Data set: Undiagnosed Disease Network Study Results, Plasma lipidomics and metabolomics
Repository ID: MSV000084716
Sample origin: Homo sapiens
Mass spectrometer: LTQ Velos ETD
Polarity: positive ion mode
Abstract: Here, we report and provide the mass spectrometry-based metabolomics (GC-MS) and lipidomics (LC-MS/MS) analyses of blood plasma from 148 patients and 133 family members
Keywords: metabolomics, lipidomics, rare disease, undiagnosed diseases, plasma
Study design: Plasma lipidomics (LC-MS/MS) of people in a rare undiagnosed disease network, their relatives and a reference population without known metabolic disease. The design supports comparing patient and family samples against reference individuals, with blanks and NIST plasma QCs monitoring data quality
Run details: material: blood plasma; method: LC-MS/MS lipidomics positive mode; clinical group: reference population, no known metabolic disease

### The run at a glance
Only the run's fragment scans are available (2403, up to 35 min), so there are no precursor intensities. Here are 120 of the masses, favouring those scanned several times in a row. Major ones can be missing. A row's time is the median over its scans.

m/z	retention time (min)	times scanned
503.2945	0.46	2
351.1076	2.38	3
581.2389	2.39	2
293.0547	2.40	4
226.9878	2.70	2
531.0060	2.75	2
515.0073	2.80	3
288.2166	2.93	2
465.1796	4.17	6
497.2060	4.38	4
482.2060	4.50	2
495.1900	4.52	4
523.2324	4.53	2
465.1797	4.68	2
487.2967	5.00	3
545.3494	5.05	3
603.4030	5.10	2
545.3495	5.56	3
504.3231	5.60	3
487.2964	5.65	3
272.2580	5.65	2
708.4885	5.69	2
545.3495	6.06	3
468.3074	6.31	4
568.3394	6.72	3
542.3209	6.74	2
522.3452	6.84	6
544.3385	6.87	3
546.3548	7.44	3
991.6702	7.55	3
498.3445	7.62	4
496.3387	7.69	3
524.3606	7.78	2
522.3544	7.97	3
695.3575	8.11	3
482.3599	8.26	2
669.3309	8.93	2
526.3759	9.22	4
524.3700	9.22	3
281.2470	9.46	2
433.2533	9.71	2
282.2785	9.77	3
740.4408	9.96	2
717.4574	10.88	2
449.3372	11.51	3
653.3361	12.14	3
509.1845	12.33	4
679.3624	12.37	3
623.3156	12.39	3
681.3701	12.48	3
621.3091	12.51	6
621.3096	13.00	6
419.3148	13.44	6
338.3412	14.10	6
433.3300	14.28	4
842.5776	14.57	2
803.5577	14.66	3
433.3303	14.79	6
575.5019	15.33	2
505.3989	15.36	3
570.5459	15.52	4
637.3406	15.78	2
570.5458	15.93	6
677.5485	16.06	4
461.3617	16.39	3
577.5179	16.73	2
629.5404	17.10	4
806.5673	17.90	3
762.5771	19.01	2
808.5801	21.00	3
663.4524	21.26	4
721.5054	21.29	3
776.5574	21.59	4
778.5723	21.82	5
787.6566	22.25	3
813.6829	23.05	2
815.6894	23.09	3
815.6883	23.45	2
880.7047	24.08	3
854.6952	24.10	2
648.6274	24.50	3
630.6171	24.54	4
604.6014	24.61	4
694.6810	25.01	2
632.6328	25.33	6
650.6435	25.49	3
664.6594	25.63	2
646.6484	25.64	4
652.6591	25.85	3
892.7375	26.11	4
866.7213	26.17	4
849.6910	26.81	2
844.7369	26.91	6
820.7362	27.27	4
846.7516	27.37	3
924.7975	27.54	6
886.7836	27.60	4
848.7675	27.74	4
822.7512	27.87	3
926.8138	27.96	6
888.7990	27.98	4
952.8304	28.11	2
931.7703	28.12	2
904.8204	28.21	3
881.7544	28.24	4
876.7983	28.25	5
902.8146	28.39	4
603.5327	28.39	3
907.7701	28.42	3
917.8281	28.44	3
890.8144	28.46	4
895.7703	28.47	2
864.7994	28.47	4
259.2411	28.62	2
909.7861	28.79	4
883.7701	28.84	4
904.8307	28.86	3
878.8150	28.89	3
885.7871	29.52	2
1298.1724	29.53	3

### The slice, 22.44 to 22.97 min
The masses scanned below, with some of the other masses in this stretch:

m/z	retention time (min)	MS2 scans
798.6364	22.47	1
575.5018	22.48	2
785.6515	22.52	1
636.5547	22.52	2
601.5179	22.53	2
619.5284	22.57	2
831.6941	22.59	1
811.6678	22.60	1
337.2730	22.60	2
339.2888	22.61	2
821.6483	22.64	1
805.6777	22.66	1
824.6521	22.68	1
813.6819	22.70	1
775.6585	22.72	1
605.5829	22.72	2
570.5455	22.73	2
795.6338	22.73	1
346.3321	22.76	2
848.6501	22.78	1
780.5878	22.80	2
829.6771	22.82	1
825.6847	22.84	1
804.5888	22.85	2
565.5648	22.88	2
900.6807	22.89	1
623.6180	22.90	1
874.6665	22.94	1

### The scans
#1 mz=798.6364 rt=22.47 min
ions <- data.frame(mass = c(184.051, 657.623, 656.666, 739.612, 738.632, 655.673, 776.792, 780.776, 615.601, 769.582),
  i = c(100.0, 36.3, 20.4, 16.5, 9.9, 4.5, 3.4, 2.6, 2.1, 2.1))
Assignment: Best ion formula, uncertain: C46H89NO7P+.

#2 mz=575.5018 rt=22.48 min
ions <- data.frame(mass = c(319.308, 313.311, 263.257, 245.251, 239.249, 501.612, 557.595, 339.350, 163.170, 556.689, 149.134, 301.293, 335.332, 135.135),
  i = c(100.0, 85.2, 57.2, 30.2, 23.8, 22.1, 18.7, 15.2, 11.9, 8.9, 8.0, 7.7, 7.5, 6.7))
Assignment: Best ion formula, uncertain: C37H67O4+. A better scan would help confirm this.

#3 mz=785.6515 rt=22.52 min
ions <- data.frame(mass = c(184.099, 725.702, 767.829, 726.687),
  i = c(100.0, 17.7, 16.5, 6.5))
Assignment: A weak lead: SM 40:2;O2, C45H89N2O6P, [M+H]+. A better scan would help confirm this.
Annotated peaks: 184.099: C12H12N2+•

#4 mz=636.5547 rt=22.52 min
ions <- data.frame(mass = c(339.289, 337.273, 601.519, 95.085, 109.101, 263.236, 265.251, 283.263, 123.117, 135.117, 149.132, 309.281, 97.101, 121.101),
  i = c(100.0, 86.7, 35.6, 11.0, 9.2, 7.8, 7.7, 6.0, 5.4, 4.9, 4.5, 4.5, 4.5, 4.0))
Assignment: Fragments are those of a diacylglycerol. Mass fits DG 18:1_18:2, C39H70O5, as [M+NH4]+.
Annotated peaks: 95.085: C7H11+ | 97.101: C7H13+ | 109.101: C8H13+ | 123.117: C9H15+ | 135.117: C10H15+ | 149.132: C11H17+ | 263.236: C18H31O+ | 265.251: C18H33O+ | 283.263: C18H35O2+ | 337.273: C21H37O3+ | 339.289: C21H39O3+ | 601.519: C39H69O4+ (loss of H2O + NH3)

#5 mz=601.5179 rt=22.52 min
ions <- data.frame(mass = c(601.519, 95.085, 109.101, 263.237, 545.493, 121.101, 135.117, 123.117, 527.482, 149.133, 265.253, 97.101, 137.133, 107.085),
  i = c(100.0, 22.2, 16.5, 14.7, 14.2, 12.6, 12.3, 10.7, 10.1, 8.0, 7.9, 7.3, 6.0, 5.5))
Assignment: Appears at about the same time as scan 4, and together they fit one molecule, C39H70O5, as [M+NH4]+ there and [M+H-H2O]+ here. The ion is then C39H69O4+.
Annotated peaks: 95.085: C7H11+ | 97.101: C7H13+ | 107.085: C8H11+ | 109.101: C8H13+ | 121.101: C9H13+ | 123.117: C9H15+ | 135.117: C10H15+ | 137.133: C10H17+ | 149.133: C11H17+ | 263.237: C18H31O+ | 265.253: C18H33O+ | 527.482: C36H63O2+ (loss of C3H6O2) | 545.493: C36H65O3+ (loss of C3H4O) | 601.519: C39H69O4+ (precursor)

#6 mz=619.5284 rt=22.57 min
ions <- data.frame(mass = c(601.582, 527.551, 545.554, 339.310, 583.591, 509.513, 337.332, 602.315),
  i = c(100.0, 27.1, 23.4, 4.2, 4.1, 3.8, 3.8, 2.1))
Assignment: Elutes with scan 4, and the two masses fit one molecule, C39H70O5, as [M+NH4]+ there and [M+H]+ here. Without that clue: Likely inorganic or metal-containing ion.

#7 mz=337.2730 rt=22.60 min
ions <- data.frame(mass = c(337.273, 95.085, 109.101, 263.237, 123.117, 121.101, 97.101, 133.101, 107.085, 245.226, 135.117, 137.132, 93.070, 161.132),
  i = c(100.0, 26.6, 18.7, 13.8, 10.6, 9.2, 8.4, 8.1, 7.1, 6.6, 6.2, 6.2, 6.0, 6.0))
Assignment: A weak lead: MG 18:2, C21H38O4, [M+H-H2O]+.
Annotated peaks: 93.070: C7H9+ | 95.085: C7H11+ | 97.101: C7H13+ | 107.085: C8H11+ | 109.101: C8H13+ | 121.101: C9H13+ | 123.117: C9H15+ | 133.101: C10H13+ | 135.117: C10H15+ | 137.132: C10H17+ | 161.132: C12H17+ | 245.226: C18H29+ (loss of C3H8O3) | 263.237: C18H31O+ (loss of C3H6O2) | 337.273: C21H37O3+ (precursor)

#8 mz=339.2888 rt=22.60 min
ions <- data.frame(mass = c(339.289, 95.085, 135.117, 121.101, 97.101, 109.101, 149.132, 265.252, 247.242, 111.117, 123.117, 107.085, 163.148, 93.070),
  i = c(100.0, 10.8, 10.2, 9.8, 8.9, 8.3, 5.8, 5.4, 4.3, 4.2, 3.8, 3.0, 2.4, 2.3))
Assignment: Lipid MG 18:1 (C21H40O4, [M+H-H2O]+), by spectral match. Belongs to monoacylglycerol.
Annotated peaks: 93.070: C7H9+ | 95.085: C7H11+ | 97.101: C7H13+ | 107.085: C8H11+ | 109.101: C8H13+ | 111.117: C8H15+ | 121.101: C9H13+ | 123.117: C9H15+ | 135.117: C10H15+ | 149.132: C11H17+ | 163.148: C12H19+ | 247.242: C18H31+ (loss of C3H8O3) | 265.252: C18H33O+ (loss of C3H6O2) | 339.289: C21H39O3+ (precursor)

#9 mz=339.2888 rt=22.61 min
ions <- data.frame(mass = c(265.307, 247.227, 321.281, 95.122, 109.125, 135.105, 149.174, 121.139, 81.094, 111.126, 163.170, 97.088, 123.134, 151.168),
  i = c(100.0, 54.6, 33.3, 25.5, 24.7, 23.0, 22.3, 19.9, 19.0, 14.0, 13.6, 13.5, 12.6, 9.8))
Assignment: Best ion formula, uncertain: C21H39O3+.

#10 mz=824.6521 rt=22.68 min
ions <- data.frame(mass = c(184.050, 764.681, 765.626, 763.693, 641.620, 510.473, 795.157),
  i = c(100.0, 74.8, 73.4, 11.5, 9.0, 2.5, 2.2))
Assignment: The ion is C48H91NO7P+. A better scan would help confirm this.

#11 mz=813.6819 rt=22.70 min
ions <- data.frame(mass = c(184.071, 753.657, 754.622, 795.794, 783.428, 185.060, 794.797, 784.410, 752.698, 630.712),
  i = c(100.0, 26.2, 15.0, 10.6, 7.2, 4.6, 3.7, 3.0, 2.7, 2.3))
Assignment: Best ion formula, uncertain: C47H94N2O6P+. A better scan would help confirm this.

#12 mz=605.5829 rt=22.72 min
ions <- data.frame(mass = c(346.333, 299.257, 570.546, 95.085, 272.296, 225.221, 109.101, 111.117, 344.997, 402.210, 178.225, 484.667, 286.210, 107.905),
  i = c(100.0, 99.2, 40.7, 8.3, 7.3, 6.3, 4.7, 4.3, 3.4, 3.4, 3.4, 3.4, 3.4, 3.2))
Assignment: Mass differences fit H2O + NH3 to 570.546. Fragments with one fitting formula: 95.085 C7H11+.

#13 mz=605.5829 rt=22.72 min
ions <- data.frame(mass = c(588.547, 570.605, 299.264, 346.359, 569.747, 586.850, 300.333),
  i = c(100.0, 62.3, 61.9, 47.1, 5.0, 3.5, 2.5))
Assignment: Likely inorganic or metal-containing ion.

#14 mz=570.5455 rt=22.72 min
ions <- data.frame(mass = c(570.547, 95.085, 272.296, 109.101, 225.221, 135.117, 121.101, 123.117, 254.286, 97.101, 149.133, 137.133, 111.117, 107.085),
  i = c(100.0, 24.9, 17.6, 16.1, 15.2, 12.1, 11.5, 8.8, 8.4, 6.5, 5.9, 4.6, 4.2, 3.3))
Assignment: Best ion formula, uncertain: C35H72NO4+. A better scan would help confirm this.
Annotated peaks: 95.085: C7H11+ | 97.101: C7H13+ | 107.085: C8H11+ | 109.101: C8H13+ | 111.117: C8H15+ | 121.101: C9H13+ | 123.117: C9H15+ | 135.117: C10H15+ | 137.133: C10H17+ | 149.133: C11H17+ | 225.221: C15H29O+ | 570.547: C35H72NO4+ (precursor)

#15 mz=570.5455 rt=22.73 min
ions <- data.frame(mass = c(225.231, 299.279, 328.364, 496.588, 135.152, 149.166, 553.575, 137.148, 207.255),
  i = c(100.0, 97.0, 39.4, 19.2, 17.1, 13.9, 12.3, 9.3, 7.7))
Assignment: Best ion formula, uncertain: C35H72NO4+. A better scan would help confirm this.

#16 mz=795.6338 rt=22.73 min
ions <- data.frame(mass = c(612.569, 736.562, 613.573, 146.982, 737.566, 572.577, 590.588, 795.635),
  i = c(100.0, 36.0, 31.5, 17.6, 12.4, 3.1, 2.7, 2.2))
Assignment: Ion C44H89N2NaO6P+, likely [M+Na]+ of C44H89N2O6P; structure open. Class: Sphingolipids.
Annotated peaks: 146.982: C2H5NaO4P+ | 736.562: C41H80NNaO6P+ (loss of C3H9N) | 795.635: C44H89N2NaO6P+ (precursor)

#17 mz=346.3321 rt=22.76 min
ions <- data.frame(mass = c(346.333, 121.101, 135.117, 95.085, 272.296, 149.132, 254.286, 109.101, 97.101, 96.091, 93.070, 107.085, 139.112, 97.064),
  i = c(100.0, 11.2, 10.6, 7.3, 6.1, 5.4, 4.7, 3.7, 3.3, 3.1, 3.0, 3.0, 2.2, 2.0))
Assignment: Fragments with one fitting formula: 139.112 C9H15O+, 135.117 C10H15+, 121.101 C9H13+, 109.101 C8H13+, 107.085 C8H11+, 97.101 C7H13+, 97.064 C6H9O+, 95.085 C7H11+, 93.070 C7H9+. Candidate ion formulas, none certain: C20H44NO3+, score 0.17.

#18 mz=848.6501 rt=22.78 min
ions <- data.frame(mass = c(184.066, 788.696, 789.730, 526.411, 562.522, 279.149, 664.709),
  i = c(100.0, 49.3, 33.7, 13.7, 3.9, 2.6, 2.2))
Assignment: Best ion formula, uncertain: C50H91NO7P+.

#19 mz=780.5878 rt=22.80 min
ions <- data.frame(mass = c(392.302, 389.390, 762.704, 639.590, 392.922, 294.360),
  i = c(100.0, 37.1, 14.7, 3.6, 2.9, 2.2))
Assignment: Best ion formula, uncertain: C45H83NO7P+.

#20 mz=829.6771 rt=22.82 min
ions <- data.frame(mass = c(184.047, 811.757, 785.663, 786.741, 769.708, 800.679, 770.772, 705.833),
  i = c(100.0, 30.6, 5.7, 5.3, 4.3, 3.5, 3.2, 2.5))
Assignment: Best ion formula, uncertain: C47H94N2O7P+. A better scan would help confirm this.
Annotated peaks: 184.047: C7H8N2O4+•

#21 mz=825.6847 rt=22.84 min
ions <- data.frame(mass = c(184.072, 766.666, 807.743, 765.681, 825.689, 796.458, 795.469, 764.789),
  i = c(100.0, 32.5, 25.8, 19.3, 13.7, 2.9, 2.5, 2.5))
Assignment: The ion is best explained as C48H94N2O6P+.

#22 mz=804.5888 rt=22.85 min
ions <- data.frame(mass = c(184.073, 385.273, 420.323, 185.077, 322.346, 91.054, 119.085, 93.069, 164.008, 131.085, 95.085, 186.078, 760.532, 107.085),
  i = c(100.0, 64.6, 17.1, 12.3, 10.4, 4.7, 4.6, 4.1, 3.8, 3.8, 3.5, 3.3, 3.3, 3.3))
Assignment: The ion is C47H83NO7P+. Class: Glycerophospholipids.
Annotated peaks: 91.054: C7H7+ | 93.069: C7H9+ | 119.085: C9H11+ | 184.073: C5H15NO4P+ | 322.346: C22H44N+ | 385.273: C25H37O3+ | 420.323: C22H47NO4P+

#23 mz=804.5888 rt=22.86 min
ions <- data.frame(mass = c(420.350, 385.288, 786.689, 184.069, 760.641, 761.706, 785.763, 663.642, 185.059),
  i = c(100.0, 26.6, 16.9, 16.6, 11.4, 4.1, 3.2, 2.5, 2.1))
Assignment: The ion is C47H83NO7P+. Class: Glycerophospholipids. A better scan would help confirm this.
Annotated peaks: 385.288: C29H37+

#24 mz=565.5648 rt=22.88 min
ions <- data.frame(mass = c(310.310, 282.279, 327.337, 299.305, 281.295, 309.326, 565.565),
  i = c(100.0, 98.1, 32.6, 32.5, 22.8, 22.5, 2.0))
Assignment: Likely N-[2-(hexadecanoylamino)ethyl]octadecanamide, CCCCCCCCCCCCCCCCCC(=O)NCCNC(=O)CCCCCCCCCCCCCCC or a close isomer (C36H72N2O2, [M+H]+). Class: Fatty Acyls.
Annotated peaks: 281.295: C18H37N2+ | 282.279: C18H36NO+ | 299.305: C18H39N2O+ | 309.326: C20H41N2+ | 310.310: C20H40NO+ | 327.337: C20H43N2O+ | 565.565: C36H73N2O2+ (precursor)

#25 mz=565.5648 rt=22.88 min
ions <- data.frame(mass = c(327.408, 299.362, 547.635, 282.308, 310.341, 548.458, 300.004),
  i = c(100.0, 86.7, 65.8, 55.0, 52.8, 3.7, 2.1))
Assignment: Best ion formula, uncertain: C36H73N2O2+. A better scan would help confirm this. Some main peaks are unassigned, so the spectrum may be mixed.

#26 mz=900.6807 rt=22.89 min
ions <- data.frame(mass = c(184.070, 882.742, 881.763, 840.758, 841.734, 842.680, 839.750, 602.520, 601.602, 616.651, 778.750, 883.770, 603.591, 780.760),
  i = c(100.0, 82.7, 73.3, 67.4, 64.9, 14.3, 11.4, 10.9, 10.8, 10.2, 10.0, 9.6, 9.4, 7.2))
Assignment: Best ion formula, uncertain: C54H95NO7P+. A better scan would help confirm this.

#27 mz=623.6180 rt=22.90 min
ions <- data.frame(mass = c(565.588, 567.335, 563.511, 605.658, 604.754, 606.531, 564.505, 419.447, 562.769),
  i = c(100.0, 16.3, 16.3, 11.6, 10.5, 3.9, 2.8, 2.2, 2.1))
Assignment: Likely inorganic or metal-containing ion. A better scan would help confirm this.

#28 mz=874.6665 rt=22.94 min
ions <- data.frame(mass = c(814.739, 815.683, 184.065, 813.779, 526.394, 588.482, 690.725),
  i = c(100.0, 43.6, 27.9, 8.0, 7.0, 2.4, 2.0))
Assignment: Best ion formula, uncertain: C52H93NO7P+. A better scan would help confirm this.

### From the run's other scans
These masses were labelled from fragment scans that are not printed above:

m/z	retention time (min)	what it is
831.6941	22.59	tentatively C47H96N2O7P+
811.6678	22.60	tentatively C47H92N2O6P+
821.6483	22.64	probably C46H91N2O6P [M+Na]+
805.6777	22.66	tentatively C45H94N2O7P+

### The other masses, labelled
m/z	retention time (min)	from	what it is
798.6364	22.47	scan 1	tentatively C46H89NO7P+
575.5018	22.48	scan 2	tentatively C37H67O4+
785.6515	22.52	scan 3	tentatively SM 40:2;O2, C45H89N2O6P [M+H]+
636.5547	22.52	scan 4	DG 18:1_18:2, C39H70O5 [M+NH4]+
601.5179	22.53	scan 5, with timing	probably [M+H-H2O]+ of the molecule that gives 636.5547 (DG 18:1_18:2)
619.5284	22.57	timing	probably [M+H]+ of the molecule that gives 636.5547 (DG 18:1_18:2)
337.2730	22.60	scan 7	tentatively MG 18:2, C21H38O4 [M+H-H2O]+
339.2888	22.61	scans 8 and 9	putatively MG 18:1, C21H40O4 [M+H-H2O]+
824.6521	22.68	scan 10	probably C48H91NO7P+
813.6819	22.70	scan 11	tentatively C47H94N2O6P+
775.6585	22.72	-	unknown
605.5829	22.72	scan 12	unknown
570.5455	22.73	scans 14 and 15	tentatively C35H72NO4+
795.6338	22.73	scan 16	probably C44H89N2O6P [M+Na]+
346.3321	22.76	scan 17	unknown
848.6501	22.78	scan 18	tentatively C50H91NO7P+
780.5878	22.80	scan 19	tentatively C45H83NO7P+
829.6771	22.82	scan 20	tentatively C47H94N2O7P+
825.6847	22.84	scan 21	C48H94N2O6P+
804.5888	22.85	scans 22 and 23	C47H83NO7P+
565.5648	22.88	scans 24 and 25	likely N-[2-(hexadecanoylamino)ethyl]octadecanamide or an isomer, C36H72N2O2 [M+H]+, usually a lab contaminant
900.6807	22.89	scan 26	tentatively C54H95NO7P+
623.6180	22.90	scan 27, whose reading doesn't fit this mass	unknown
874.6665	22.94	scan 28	tentatively C52H93NO7P+

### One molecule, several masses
- At 22.52 min, 3 masses probably come from one molecule, DG 18:1_18:2 (C39H70O5): 636.5547 [M+NH4]+, 619.5284 [M+H]+ and 601.5179 [M+H-H2O]+.